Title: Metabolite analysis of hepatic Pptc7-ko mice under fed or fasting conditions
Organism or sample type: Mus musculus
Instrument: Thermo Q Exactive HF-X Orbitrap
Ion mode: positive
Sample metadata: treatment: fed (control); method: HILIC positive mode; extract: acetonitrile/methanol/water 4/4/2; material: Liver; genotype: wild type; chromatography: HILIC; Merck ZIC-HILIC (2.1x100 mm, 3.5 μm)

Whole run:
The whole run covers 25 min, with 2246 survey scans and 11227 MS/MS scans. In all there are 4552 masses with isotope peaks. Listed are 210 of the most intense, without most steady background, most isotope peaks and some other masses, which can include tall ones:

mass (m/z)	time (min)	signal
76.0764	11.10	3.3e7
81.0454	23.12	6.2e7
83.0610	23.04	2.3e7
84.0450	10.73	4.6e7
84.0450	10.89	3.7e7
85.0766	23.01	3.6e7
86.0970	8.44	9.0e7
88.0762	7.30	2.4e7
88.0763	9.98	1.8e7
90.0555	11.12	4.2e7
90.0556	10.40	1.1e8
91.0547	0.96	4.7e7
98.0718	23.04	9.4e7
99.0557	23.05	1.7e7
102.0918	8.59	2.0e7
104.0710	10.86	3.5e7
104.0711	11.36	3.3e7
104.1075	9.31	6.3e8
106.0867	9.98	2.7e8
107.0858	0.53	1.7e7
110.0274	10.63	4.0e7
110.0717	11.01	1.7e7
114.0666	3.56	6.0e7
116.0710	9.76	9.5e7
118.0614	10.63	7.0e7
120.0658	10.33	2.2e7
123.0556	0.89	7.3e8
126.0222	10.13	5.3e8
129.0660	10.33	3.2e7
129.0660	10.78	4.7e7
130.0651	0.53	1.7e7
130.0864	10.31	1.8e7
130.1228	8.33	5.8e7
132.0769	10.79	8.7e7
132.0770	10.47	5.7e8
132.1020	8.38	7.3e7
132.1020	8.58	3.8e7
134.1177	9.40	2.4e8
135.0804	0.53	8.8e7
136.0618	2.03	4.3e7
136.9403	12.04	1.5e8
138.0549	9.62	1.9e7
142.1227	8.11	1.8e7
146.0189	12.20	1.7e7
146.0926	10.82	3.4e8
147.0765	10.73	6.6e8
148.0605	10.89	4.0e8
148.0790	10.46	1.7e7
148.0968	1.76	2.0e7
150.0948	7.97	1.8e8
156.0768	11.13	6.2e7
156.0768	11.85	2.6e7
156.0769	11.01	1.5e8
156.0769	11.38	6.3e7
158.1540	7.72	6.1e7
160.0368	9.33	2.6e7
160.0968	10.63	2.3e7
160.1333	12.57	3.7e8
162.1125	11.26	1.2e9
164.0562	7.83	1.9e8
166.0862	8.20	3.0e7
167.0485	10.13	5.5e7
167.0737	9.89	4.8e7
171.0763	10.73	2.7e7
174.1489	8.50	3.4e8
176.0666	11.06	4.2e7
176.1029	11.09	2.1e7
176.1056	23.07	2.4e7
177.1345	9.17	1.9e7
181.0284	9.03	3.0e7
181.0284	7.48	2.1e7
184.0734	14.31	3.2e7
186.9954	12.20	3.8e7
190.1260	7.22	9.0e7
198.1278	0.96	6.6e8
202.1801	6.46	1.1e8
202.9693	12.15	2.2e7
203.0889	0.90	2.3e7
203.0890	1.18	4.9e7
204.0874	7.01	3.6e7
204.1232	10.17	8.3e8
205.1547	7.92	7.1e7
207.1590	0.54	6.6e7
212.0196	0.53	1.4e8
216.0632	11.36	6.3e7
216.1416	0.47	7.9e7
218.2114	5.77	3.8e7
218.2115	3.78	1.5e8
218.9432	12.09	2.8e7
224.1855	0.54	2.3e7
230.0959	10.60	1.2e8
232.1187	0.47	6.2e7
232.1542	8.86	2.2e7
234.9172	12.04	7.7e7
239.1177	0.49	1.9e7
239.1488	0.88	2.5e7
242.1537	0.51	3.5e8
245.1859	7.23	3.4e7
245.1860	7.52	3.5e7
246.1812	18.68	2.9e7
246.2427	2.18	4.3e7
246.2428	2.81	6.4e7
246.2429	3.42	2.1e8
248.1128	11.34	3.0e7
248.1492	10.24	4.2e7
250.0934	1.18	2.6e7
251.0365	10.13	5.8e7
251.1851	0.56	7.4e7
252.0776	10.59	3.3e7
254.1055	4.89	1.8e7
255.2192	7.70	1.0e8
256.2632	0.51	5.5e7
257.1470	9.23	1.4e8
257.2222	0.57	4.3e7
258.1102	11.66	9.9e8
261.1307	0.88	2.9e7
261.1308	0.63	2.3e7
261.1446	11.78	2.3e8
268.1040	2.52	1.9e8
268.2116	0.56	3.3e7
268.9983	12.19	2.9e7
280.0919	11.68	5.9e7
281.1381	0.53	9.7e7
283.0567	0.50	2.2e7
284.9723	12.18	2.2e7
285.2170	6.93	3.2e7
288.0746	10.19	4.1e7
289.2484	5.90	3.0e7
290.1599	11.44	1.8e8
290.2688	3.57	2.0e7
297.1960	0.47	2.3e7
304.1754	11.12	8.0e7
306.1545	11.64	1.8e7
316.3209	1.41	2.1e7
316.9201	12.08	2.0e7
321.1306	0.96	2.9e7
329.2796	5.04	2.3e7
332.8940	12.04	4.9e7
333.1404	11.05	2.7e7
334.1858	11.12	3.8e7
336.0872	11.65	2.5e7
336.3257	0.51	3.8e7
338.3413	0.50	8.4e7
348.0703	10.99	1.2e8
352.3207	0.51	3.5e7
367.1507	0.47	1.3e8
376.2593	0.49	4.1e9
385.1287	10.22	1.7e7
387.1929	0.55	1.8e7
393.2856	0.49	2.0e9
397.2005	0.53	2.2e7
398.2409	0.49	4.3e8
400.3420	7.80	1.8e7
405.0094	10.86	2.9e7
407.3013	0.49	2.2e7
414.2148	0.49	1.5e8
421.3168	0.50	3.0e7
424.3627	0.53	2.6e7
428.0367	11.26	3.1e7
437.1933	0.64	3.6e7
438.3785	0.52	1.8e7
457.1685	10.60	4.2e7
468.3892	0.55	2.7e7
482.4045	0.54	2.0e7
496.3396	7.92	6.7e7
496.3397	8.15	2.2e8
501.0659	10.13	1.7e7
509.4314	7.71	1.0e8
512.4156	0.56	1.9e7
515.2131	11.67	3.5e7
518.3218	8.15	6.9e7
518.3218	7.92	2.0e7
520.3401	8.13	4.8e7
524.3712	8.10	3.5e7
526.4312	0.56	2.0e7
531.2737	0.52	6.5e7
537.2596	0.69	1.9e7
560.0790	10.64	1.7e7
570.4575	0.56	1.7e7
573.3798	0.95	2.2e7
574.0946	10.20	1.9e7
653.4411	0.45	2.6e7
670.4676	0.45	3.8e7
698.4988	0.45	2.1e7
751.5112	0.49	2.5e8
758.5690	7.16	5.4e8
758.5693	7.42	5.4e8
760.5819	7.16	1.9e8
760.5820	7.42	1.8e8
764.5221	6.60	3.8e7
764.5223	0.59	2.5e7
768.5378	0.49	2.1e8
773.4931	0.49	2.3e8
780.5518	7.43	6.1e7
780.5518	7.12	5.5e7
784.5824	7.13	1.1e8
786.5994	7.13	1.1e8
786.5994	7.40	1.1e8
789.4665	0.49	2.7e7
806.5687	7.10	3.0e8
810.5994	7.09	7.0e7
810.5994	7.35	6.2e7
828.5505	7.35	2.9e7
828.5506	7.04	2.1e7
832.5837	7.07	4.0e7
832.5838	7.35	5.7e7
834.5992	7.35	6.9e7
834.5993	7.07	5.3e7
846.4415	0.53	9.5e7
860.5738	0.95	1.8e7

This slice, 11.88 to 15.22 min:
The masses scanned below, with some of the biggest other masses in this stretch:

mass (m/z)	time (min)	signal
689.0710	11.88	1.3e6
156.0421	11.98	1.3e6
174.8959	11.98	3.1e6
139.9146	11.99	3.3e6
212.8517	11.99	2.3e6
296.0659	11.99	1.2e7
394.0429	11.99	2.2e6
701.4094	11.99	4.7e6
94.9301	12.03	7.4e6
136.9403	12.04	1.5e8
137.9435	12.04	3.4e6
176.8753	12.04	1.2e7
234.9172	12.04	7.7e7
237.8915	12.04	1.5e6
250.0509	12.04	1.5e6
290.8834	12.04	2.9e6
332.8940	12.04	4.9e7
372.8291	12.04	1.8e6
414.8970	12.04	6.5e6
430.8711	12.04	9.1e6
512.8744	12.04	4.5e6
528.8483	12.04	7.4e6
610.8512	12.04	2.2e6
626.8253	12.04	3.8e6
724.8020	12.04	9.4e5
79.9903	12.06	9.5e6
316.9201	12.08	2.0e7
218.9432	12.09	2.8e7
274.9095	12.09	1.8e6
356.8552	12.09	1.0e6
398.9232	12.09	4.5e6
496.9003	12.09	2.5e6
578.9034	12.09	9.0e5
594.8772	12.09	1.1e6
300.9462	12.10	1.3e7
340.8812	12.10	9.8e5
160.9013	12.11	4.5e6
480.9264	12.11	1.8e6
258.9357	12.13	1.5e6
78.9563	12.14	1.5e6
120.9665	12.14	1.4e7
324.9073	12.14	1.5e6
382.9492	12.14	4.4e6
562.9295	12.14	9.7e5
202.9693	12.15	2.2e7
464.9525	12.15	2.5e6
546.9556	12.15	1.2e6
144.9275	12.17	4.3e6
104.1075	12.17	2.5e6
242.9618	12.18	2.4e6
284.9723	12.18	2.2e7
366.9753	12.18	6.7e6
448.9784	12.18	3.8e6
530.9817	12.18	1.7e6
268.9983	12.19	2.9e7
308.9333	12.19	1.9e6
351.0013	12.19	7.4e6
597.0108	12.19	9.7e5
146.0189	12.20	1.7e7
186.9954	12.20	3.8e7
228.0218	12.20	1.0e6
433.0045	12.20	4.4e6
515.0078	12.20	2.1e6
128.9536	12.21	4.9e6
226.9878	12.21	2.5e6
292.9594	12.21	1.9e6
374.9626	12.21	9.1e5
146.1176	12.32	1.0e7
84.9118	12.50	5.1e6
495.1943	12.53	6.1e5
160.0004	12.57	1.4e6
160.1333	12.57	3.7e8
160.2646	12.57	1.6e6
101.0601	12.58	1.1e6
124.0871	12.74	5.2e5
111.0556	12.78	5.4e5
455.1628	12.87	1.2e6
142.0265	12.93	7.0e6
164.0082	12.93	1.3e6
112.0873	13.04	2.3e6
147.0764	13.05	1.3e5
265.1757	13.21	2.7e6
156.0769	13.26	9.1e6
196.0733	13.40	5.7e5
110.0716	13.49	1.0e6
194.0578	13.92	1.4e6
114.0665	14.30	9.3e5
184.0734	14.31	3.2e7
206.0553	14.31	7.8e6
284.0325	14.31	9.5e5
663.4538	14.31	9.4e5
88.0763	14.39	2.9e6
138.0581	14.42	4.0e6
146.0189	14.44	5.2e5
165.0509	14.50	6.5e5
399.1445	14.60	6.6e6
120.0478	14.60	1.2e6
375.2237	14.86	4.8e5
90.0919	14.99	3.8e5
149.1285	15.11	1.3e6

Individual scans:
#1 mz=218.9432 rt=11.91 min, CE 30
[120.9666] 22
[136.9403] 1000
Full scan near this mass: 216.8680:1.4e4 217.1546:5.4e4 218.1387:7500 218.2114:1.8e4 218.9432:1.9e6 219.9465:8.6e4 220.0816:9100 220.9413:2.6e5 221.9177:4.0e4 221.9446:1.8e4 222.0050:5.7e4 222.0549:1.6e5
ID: Likely salt cluster ion: C4H6O4NaK2+.

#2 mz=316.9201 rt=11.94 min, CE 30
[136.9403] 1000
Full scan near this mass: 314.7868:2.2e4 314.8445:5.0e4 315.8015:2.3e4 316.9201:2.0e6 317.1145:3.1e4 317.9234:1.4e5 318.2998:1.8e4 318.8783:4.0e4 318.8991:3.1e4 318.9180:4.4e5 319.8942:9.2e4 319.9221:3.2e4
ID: Reads as inorganic or metal-containing ion.

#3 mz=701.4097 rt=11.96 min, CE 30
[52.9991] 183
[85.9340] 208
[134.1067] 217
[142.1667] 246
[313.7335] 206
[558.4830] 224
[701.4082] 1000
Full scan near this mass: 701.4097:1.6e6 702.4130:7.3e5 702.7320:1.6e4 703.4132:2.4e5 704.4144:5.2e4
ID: Tentative composition C42H63KO4P+. Another ion of the same compound would help confirm this.

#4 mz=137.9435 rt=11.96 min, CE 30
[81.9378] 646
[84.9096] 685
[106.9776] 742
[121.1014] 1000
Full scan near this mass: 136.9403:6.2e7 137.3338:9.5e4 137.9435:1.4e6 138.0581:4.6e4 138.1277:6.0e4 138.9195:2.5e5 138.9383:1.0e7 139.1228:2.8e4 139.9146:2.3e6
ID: Reads as inorganic or metal-containing ion.

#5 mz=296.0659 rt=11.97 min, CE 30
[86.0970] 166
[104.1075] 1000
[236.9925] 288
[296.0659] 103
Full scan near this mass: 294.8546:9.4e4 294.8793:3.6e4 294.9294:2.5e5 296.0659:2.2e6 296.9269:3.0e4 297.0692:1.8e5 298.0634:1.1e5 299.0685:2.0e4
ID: Glycero-3-phosphocholine, C[N+](C)(C)CCOP(=O)([O-])OCC(O)CO; C8H20NO6P, [M+K]+. No standard was run.
Ranked candidates for C8H20NO6P [M+K]+:
Glycero-3-phosphocholine, C[N+](C)(C)CCOP(=O)([O-])OCC(O)CO (0.95)
something else (0.05)
Annotated peaks:
m/z 296.0659 C8H20KNO6P+ precursor
m/z 236.9925 C5H11KO6P+ (piece *CCOP(=O)([O-])OCC(O)CO)
m/z 104.1075 C5H14NO+ choline
m/z 86.0970 C5H12N+

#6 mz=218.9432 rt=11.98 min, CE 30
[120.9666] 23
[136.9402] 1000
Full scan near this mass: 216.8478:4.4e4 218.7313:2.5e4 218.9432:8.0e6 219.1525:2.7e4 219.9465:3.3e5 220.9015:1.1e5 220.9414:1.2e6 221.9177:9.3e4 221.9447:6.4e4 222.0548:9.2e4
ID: Likely salt cluster ion: C2H6O6PNaK+.

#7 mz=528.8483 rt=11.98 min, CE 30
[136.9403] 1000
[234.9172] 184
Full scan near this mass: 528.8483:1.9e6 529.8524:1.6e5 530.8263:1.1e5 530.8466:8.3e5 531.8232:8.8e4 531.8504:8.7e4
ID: Reads as inorganic or metal-containing ion. A better scan would help confirm this.

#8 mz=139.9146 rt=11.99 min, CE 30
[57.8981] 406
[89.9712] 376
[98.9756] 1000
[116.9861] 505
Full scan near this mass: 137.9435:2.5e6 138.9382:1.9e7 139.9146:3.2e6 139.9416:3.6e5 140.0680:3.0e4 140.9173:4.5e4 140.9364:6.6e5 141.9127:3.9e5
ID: Reads as inorganic or metal-containing ion.

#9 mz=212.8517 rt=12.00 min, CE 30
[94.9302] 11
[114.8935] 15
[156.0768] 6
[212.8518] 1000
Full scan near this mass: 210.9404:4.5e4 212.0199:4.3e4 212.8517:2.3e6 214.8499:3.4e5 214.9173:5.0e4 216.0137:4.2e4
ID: Reads as inorganic or metal-containing ion. A better scan would help confirm this.

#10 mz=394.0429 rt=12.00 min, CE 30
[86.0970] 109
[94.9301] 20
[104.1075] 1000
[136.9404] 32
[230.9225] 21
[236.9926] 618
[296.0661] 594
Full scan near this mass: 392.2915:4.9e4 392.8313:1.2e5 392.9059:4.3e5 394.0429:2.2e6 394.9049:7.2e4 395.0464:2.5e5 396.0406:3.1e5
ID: Neutral losses: H3PO4 to 296.0661. Fragments with one fitting formula: 104.1075 C5H14NO+, 86.0970 C5H12N+. Possible markers: 104.1075 (choline).

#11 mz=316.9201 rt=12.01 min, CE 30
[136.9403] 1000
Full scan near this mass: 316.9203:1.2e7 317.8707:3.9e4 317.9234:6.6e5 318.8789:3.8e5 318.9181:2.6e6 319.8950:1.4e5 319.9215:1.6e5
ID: Likely salt cluster ion: C4H9O8PNaK2+. A better scan would help confirm this.

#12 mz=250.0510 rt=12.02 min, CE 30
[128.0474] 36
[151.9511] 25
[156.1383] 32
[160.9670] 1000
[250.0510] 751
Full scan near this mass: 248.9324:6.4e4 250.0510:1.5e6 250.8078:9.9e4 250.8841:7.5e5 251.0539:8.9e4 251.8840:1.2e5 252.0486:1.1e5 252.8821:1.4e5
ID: Reads as inorganic or metal-containing ion.

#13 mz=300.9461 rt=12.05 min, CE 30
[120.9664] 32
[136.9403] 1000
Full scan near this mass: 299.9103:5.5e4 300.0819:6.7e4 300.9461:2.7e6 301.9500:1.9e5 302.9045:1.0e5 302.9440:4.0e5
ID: Likely salt cluster ion: C6H9O6Na2K2+.

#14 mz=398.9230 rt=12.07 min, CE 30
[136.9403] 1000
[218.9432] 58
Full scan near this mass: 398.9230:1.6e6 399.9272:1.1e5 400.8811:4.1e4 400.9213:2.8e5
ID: Reads as inorganic or metal-containing ion.

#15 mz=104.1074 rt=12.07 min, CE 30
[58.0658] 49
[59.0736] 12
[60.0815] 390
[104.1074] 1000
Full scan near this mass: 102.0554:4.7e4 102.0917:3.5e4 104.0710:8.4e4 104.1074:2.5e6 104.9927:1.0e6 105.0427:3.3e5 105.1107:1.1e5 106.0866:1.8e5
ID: Choline, C[N+](C)(C)CCO; C5H14NO, [M]+. No standard was run. Class: Organonitrogen compounds.
Ranked candidates for C5H14NO [M]+:
Choline, C[N+](C)(C)CCO (0.93)
something else (0.07)
Annotated peaks:
m/z 104.1074 C5H14NO+ precursor
m/z 60.0815 C3H10N+ protonated trimethylamine
m/z 58.0658 C3H8N+ dimethyliminium

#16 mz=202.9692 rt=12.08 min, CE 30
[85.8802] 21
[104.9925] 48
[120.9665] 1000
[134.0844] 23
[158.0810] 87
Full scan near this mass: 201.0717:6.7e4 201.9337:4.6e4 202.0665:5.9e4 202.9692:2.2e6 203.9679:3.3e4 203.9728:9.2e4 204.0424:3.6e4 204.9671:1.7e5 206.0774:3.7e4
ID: Likely salt cluster ion: C2H6O6PNa2+.

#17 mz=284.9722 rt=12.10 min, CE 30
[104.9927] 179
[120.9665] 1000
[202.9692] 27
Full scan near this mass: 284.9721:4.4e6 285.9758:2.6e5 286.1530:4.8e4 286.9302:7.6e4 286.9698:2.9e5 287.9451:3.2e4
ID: Reads as inorganic or metal-containing ion.

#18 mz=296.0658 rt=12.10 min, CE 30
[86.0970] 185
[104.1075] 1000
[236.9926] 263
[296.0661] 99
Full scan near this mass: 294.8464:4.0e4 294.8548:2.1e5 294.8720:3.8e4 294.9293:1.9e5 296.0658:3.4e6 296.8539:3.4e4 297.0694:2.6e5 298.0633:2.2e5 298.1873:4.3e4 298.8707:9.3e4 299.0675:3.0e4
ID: Likely Glycero-3-phosphocholine, C[N+](C)(C)CCOP(=O)([O-])OCC(O)CO (C8H20NO6P, [M+K]+).
Ranked candidates for C8H20NO6P [M+K]+:
Glycero-3-phosphocholine, C[N+](C)(C)CCOP(=O)([O-])OCC(O)CO (0.87)
something else (0.13)
Annotated peaks:
m/z 296.0661 C8H20KNO6P+ precursor
m/z 236.9926 C5H11KO6P+ (piece *CCOP(=O)([O-])OCC(O)CO)
m/z 104.1075 C5H14NO+ choline
m/z 86.0970 C5H12N+

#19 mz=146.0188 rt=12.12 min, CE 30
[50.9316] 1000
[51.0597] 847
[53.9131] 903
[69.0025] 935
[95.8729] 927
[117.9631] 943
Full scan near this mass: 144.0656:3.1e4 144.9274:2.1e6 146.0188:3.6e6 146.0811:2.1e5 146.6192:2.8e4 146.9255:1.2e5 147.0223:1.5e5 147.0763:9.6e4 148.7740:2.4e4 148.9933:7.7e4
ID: Reads as inorganic or metal-containing ion.

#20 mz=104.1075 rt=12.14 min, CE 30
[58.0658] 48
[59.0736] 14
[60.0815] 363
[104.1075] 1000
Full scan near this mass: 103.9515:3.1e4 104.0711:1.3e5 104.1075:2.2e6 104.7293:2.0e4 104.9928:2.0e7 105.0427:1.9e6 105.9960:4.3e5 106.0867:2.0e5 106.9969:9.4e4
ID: Choline, C[N+](C)(C)CCO; C5H14NO, [M]+. No standard was run.
Ranked candidates for C5H14NO [M]+:
Choline, C[N+](C)(C)CCO (0.93)
something else (0.07)
Annotated peaks:
m/z 104.1075 C5H14NO+ precursor
m/z 60.0815 C3H10N+ protonated trimethylamine
m/z 58.0658 C3H8N+ dimethyliminium

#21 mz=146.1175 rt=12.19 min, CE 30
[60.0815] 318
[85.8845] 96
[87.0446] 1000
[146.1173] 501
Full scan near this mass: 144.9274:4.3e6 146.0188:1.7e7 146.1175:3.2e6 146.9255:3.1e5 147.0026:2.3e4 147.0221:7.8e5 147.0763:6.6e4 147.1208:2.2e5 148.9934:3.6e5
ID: Composition C7H16NO2+; not identified further.
Ranked candidates for C7H16NO2 [M]+:
Deoxycarnitine, C[N+](C)(C)CCCC(=O)O (0.26)
Acetylcholine, CC(=O)OCC[N+](C)(C)C (0.26)
something else (0.48)
Annotated peaks:
m/z 146.1173 C7H16NO2+ precursor
m/z 87.0446 C4H7O2+
m/z 60.0815 C3H10N+

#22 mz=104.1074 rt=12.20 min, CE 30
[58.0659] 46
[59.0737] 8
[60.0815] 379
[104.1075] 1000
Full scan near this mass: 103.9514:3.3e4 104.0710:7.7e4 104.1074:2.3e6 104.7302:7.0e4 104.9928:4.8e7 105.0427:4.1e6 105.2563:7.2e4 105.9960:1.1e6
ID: Choline, C[N+](C)(C)CCO; C5H14NO, [M]+. No standard was run. Class: Organonitrogen compounds.
Ranked candidates for C5H14NO [M]+:
Choline, C[N+](C)(C)CCO (0.93)
something else (0.07)
Annotated peaks:
m/z 104.1075 C5H14NO+ precursor
m/z 60.0815 C3H10N+ protonated trimethylamine
m/z 58.0659 C3H8N+ dimethyliminium

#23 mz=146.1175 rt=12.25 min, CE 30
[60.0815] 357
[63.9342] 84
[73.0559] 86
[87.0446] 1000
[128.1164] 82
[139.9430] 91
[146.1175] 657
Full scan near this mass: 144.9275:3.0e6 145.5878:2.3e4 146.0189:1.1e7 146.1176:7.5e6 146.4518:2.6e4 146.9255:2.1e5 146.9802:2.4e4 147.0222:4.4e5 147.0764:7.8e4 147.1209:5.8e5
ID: Composition C7H16NO2+; not identified further.
Annotated peaks:
m/z 146.1175 C7H16NO2+ precursor
m/z 87.0446 C4H7O2+
m/z 60.0815 C3H10N+

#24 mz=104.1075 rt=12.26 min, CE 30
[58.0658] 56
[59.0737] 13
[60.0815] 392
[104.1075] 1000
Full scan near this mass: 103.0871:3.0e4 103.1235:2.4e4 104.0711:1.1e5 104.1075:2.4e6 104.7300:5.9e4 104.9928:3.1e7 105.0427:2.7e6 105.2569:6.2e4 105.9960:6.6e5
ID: Choline, C[N+](C)(C)CCO; C5H14NO, [M]+. No standard was run.
Ranked candidates for C5H14NO [M]+:
Choline, C[N+](C)(C)CCO (0.93)
something else (0.07)
Annotated peaks:
m/z 104.1075 C5H14NO+ precursor
m/z 60.0815 C3H10N+ protonated trimethylamine
m/z 58.0658 C3H8N+ dimethyliminium

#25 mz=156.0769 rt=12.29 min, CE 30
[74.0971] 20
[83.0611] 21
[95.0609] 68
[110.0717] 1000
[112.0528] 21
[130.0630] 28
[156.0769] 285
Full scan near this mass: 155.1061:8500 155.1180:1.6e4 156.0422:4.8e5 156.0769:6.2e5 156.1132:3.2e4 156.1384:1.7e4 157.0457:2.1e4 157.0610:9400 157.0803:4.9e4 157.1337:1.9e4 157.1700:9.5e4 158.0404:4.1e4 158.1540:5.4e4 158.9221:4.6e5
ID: histidine, NC(Cc1c[nH]cn1)C(=O)O; C6H9N3O2, [M+H]+. No standard was run.
Ranked candidates for C6H9N3O2 [M+H]+:
histidine, NC(Cc1c[nH]cn1)C(=O)O (0.91)
something else (0.09)
Annotated peaks:
m/z 156.0769 C6H10N3O2+ precursor
m/z 110.0717 C5H8N3+ histidine immonium
m/z 95.0609 C5H7N2+

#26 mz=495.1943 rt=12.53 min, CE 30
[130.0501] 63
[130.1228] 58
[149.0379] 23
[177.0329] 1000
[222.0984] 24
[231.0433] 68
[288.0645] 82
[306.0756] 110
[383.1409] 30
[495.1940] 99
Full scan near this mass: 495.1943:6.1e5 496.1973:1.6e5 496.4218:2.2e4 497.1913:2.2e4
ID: Fragments with one fitting formula: 130.1228 C7H16NO+, 130.0501 C5H8NO3+.

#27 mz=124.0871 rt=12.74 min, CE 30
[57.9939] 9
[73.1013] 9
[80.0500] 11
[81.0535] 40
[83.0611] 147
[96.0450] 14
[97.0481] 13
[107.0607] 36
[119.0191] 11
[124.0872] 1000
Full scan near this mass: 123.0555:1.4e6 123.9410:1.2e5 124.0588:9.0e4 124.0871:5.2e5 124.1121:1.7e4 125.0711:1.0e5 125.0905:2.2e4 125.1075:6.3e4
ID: Tentative composition C6H10N3+.
Annotated peaks:
m/z 124.0872 C6H10N3+ precursor
m/z 107.0607 C6H7N2+
m/z 83.0611 C4H7N2+
m/z 80.0500 C5H6N+

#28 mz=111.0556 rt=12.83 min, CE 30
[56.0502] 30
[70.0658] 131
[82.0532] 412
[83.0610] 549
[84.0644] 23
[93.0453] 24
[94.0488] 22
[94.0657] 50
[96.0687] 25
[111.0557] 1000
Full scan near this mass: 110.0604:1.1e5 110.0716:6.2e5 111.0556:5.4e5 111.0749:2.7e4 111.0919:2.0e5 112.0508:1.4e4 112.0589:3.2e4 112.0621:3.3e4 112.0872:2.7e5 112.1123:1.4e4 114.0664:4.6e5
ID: Likely formula C5H6N2O ([M+H]+, ion C5H7N2O+). Class: Azoles.
Ranked candidates for C5H6N2O [M+H]+:
Imidazole-4-acetaldehyde, O=CCc1c[nH]cn1 (0.47)
something else (0.53)
Annotated peaks:
m/z 111.0557 C5H7N2O+ precursor
m/z 93.0453 C5H5N2+
m/z 83.0610 C4H7N2+
m/z 56.0502 C3H6N+

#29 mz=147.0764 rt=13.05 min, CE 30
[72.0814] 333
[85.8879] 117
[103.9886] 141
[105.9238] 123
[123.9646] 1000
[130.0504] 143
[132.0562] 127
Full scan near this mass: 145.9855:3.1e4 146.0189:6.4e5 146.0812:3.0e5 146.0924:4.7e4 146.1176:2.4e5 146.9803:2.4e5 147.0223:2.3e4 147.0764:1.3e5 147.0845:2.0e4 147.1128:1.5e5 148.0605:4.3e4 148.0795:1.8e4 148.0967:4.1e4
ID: Composition C5H11N2O3+; not identified further. Some main peaks are unassigned, so the spectrum may be mixed. The spectrum may be mixed.

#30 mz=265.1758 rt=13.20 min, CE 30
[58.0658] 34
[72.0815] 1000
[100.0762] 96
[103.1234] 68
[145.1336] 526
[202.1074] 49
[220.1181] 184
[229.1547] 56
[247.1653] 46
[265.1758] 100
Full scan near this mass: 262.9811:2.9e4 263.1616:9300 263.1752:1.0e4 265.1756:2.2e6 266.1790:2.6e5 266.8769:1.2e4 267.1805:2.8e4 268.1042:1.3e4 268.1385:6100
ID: Likely formula C11H24N2O5 ([M+H]+, ion C11H25N2O5+).
Annotated peaks:
m/z 265.1758 C11H25N2O5+ precursor
m/z 247.1653 C11H23N2O4+
m/z 229.1547 C11H21N2O3+
m/z 220.1181 C9H18NO5+
m/z 202.1074 C9H16NO4+
m/z 145.1336 C7H17N2O+
m/z 103.1234 C5H15N2+
m/z 100.0762 C5H10NO+
m/z 72.0815 C4H10N+

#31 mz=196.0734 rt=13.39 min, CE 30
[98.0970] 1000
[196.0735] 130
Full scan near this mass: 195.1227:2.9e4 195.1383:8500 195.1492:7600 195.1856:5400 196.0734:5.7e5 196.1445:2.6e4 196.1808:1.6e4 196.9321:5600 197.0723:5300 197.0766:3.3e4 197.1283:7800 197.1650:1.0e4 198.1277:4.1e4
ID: Composition C6H15NO4P+; not identified further. Class: Organic phosphoric acids and derivatives.
Annotated peaks:
m/z 196.0735 C6H15NO4P+ precursor
m/z 98.0970 C6H12N+

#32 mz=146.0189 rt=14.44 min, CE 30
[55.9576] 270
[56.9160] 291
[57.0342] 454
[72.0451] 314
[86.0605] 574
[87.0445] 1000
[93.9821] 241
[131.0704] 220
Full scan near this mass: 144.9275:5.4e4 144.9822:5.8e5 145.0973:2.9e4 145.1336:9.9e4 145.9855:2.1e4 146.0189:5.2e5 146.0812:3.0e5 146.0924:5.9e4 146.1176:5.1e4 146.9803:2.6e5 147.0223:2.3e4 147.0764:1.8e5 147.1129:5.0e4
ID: No annotation.

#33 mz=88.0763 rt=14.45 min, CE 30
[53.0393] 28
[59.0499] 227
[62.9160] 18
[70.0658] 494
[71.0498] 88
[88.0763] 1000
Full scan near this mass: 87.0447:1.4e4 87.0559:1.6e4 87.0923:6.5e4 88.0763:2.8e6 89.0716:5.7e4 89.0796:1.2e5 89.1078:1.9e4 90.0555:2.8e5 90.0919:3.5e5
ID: Likely formula C4H9NO ([M+H]+, ion C4H10NO+).
Ranked candidates for C4H9NO [M+H]+:
3-aminobut-3-en-2-ol, C=C(N)C(C)O (0.12)
1-aminobut-3-en-1-ol, C=CCC(N)O (0.04)
2-methylazetidin-2-ol, CC1(O)CCN1 (0.04)
something else (0.80)
Annotated peaks:
m/z 88.0763 C4H10NO+ precursor
m/z 71.0498 C4H7O+
m/z 70.0658 C4H8N+
m/z 59.0499 C3H7O+
m/z 53.0393 C4H5+

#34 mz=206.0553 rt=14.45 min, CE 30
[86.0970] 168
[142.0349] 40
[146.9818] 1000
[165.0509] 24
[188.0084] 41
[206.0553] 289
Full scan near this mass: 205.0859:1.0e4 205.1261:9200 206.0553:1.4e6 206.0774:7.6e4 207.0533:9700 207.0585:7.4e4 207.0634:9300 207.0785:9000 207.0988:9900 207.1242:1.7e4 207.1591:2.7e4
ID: Likely Phosphocholine, C[N+](C)(C)CCOP(=O)([O-])O (C5H14NO4P, [M+Na]+).
Ranked candidates for C5H14NO4P [M+Na]+:
Phosphocholine, C[N+](C)(C)CCOP(=O)([O-])O (0.88)
something else (0.12)
Annotated peaks:
m/z 206.0553 C5H14NNaO4P+ precursor
m/z 146.9818 C2H5NaO4P+
m/z 86.0970 C5H12N+

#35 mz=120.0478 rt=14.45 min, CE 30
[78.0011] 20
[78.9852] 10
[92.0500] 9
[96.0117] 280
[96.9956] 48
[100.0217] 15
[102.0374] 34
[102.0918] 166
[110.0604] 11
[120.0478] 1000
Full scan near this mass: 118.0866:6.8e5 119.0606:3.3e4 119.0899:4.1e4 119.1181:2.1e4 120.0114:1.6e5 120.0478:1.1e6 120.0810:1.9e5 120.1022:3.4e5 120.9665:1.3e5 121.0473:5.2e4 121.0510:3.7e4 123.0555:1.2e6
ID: Neutral losses: H2O to 102.0374.

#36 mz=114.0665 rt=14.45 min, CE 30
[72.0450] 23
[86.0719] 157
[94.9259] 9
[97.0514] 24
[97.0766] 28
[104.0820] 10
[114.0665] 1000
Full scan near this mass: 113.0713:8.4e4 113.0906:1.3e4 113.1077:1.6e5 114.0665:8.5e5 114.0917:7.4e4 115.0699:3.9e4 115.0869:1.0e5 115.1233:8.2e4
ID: [M+H]+ of C4H7N3O; a weak lead is Creatinine, CN1CC(=O)NC1=N or something close to it.
Ranked candidates:
Creatinine, CN1CC(=O)NC1=N as [M+H]+ (0.37)
Creatine, CN(CC(=O)O)C(=N)N as [M+H-H2O]+ (0.07)
something else (0.56)
Annotated peaks:
m/z 114.0665 C4H8N3O+ precursor
m/z 86.0719 C3H8N3+
m/z 72.0450 C3H6NO+

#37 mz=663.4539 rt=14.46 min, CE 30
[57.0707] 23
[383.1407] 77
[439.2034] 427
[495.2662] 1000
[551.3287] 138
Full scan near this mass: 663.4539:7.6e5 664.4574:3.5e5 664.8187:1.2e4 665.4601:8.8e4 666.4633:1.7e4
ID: Likely Tris(2,4-di-tert-butylphenyl)phosphate, CC(C)(C)c1ccc(OP(=O)(Oc2ccc(C(C)(C)C)cc2C(C)(C)C)Oc2ccc(C(C)(C)C)cc2C(C)(C)C)c(C(C)(C)C)c1 or a close isomer (C42H63O4P, [M+H]+).
Ranked candidates for C42H63O4P [M+H]+:
Tris(2,4-di-tert-butylphenyl)phosphate, CC(C)(C)c1ccc(OP(=O)(Oc2ccc(C(C)(C)C)cc2C(C)(C)C)Oc2ccc(C(C)(C)C)cc2C(C)(C)C)c(C(C)(C)C)c1 (0.43)
tris(3,5-ditert-butylphenyl) phosphate, CC(C)(C)c1cc(OP(=O)(Oc2cc(C(C)(C)C)cc(C(C)(C)C)c2)Oc2cc(C(C)(C)C)cc(C(C)(C)C)c2)cc(C(C)(C)C)c1 (0.03)
something else (0.54)
Annotated peaks:
m/z 551.3287 C34H48O4P+
m/z 495.2662 C30H40O4P+
m/z 439.2034 C26H32O4P+
m/z 383.1407 C22H24O4P+

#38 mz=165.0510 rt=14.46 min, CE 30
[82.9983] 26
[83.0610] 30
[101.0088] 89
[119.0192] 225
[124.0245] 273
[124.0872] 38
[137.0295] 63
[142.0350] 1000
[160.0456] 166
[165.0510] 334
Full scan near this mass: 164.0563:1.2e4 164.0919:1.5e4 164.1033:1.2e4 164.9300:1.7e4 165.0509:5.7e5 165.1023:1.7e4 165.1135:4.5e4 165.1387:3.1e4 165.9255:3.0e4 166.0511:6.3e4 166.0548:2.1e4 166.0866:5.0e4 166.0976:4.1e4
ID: Likely magnesium adduct ion: MgC6H9N2O2+.

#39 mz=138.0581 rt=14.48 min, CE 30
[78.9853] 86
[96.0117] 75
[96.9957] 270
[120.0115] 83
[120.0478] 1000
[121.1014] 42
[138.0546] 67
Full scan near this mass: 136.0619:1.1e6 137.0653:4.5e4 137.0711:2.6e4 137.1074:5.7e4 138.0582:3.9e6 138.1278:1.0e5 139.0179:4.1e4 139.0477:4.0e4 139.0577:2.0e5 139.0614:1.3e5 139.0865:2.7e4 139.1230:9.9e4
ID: Neutral losses: H2O to 120.0478. Tentative formulas, best first: C4H12NO2S+, score 0.82. Top candidate: [M+H]+ of C4H11NO2S. Under C4H12NO2S+: fragment formulas: 120.0478 C4H10NOS+, 96.0117 CH6NO2S+, 78.9853 CH3O2S+.

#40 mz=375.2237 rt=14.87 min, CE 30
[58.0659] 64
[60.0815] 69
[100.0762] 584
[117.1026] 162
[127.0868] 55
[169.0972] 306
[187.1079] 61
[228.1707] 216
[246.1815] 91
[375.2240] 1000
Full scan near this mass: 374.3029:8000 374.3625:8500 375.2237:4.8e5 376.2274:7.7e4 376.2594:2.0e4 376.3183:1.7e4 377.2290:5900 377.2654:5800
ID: Composition C16H31N4O6+; not identified further.
Annotated peaks:
m/z 375.2240 C16H31N4O6+ precursor
m/z 246.1815 C11H24N3O3+
m/z 228.1707 C11H22N3O2+
m/z 187.1079 C8H15N2O3+
m/z 169.0972 C8H13N2O2+
m/z 127.0868 C6H11N2O+
m/z 117.1026 C5H13N2O+
m/z 100.0762 C5H10NO+
m/z 60.0815 C3H10N+
m/z 58.0659 C3H8N+

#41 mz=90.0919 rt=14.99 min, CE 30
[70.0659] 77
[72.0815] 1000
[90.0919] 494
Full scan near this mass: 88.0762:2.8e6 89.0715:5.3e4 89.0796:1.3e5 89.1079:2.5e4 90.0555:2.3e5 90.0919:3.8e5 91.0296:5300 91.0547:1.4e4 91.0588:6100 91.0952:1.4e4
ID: Likely formula C4H11NO ([M+H]+, ion C4H12NO+).
Ranked candidates for C4H11NO [M+H]+:
Dimethylethanolamine, CN(C)CCO (0.48)
2-(ethylamino)ethanol, CCNCCO (0.04)
something else (0.48)
Annotated peaks:
m/z 90.0919 C4H12NO+ precursor
m/z 72.0815 C4H10N+

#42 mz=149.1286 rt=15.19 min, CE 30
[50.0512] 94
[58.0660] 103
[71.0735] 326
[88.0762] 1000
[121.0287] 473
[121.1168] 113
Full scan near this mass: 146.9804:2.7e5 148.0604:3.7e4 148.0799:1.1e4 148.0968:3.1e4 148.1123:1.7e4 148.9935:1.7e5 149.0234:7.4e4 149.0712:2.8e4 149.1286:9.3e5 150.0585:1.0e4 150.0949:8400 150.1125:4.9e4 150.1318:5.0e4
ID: Likely formula C6H16N2O2 ([M+H]+, ion C6H17N2O2+).
Ranked candidates for C6H16N2O2 [M+H]+:
N,N,N',N'-tetramethylethane-1,2-diamine oxide, C[N+](C)([O-])CC[N+](C)(C)[O-] (in silico) (0.11)
2-[2-(2-hydroxyethylamino)ethylamino]ethanol, OCCNCCNCCO (0.06)
ethylene glycol bis(2-aminoethyl) ether, NCCOCCOCCN (0.05)
something else (0.78)
Annotated peaks:
m/z 88.0762 C4H10NO+
m/z 58.0660 C3H8N+

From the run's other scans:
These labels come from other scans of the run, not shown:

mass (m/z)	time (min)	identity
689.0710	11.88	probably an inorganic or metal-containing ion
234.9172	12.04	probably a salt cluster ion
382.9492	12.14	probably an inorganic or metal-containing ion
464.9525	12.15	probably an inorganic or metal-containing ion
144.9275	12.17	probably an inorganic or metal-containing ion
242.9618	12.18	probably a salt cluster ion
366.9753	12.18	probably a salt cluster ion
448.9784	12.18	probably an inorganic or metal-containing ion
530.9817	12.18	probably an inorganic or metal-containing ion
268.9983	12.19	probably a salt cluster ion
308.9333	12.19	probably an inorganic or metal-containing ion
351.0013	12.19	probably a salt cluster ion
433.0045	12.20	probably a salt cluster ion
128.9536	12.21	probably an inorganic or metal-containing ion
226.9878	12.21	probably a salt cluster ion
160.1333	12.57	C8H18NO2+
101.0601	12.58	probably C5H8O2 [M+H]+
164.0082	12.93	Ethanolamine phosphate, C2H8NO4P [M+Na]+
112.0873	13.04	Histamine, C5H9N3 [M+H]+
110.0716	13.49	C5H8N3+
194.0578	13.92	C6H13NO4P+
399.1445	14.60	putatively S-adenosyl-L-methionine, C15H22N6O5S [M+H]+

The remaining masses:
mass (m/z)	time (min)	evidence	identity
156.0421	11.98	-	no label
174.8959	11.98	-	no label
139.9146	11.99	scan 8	probably an inorganic or metal-containing ion
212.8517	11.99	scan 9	probably an inorganic or metal-containing ion
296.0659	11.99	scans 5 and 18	Glycero-3-phosphocholine, C8H20NO6P [M+K]+
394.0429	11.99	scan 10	no label
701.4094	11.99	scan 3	tentatively C42H63KO4P+
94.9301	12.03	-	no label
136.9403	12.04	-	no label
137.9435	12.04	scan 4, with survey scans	probably an isotope peak of 136.9403
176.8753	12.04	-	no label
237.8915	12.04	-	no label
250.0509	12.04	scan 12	probably an inorganic or metal-containing ion
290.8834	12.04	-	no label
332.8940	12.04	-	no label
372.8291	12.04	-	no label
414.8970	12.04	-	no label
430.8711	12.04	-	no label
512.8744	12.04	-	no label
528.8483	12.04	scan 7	probably an inorganic or metal-containing ion
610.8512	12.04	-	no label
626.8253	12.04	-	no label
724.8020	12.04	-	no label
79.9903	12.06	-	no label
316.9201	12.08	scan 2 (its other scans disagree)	probably an inorganic or metal-containing ion
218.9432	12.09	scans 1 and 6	probably a salt cluster ion
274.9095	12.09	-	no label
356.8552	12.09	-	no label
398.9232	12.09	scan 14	probably an inorganic or metal-containing ion
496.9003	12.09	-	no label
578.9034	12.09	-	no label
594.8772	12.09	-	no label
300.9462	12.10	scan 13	probably a salt cluster ion
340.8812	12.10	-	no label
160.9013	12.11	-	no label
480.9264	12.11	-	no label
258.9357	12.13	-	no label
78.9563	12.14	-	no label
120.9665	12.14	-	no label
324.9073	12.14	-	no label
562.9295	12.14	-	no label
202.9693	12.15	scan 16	probably a salt cluster ion
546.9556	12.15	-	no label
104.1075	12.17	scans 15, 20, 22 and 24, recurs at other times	Choline, C5H14NO [M]+ (perhaps background, or a peak's tail)
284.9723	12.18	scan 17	probably an inorganic or metal-containing ion
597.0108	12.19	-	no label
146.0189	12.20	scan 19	probably an inorganic or metal-containing ion
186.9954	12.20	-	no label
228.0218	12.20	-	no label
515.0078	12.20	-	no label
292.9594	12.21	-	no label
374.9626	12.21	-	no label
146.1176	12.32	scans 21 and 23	C7H16NO2+
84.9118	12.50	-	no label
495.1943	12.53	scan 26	no label
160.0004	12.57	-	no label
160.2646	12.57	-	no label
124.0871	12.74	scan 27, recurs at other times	tentatively C6H10N3+ (perhaps background, or a peak's tail)
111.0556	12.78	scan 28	probably C5H6N2O [M+H]+
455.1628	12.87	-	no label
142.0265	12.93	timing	probably [M+H]+ of the molecule that gives 164.0082 (Ethanolamine phosphate)
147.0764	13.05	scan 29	probably C5H11N2O3+ (the spectrum may be mixed)
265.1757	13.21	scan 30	probably C11H24N2O5 [M+H]+
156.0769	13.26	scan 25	histidine, C6H9N3O2 [M+H]+
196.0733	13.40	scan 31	C6H15NO4P+
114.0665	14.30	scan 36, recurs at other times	tentatively Creatinine or an isomer, C4H7N3O [M+H]+ (perhaps background, or a peak's tail)
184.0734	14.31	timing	probably [M+H]+ of the molecule that gives 206.0553 (likely Phosphocholine)
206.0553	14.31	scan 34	likely Phosphocholine, C5H14NO4P [M+Na]+
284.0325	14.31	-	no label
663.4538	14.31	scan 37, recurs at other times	likely Tris(2,4-di-tert-butylphenyl)phosphate or an isomer, C42H63O4P [M+H]+, usually a lab contaminant (perhaps background, or a peak's tail)
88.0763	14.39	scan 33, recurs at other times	probably C4H9NO [M+H]+ (perhaps background, or a peak's tail)
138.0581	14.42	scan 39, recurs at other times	no label (perhaps background, or a peak's tail)
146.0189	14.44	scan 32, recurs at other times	no label (perhaps background, or a peak's tail)
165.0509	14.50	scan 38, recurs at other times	probably a magnesium adduct ion (perhaps background, or a peak's tail)
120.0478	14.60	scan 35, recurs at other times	no label (perhaps background, or a peak's tail)
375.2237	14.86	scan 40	C16H31N4O6+
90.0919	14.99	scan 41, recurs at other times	probably C4H11NO [M+H]+ (perhaps background, or a peak's tail)
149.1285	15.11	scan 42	probably C6H16N2O2 [M+H]+

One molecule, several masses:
- At 12.93 min, 2 masses probably come from one molecule, Ethanolamine phosphate (C2H8NO4P): 164.0082 [M+Na]+ and 142.0265 [M+H]+.
- At 14.31 min, 2 masses probably come from one molecule, likely Phosphocholine (C5H14NO4P): 206.0553 [M+Na]+ and 184.0734 [M+H]+.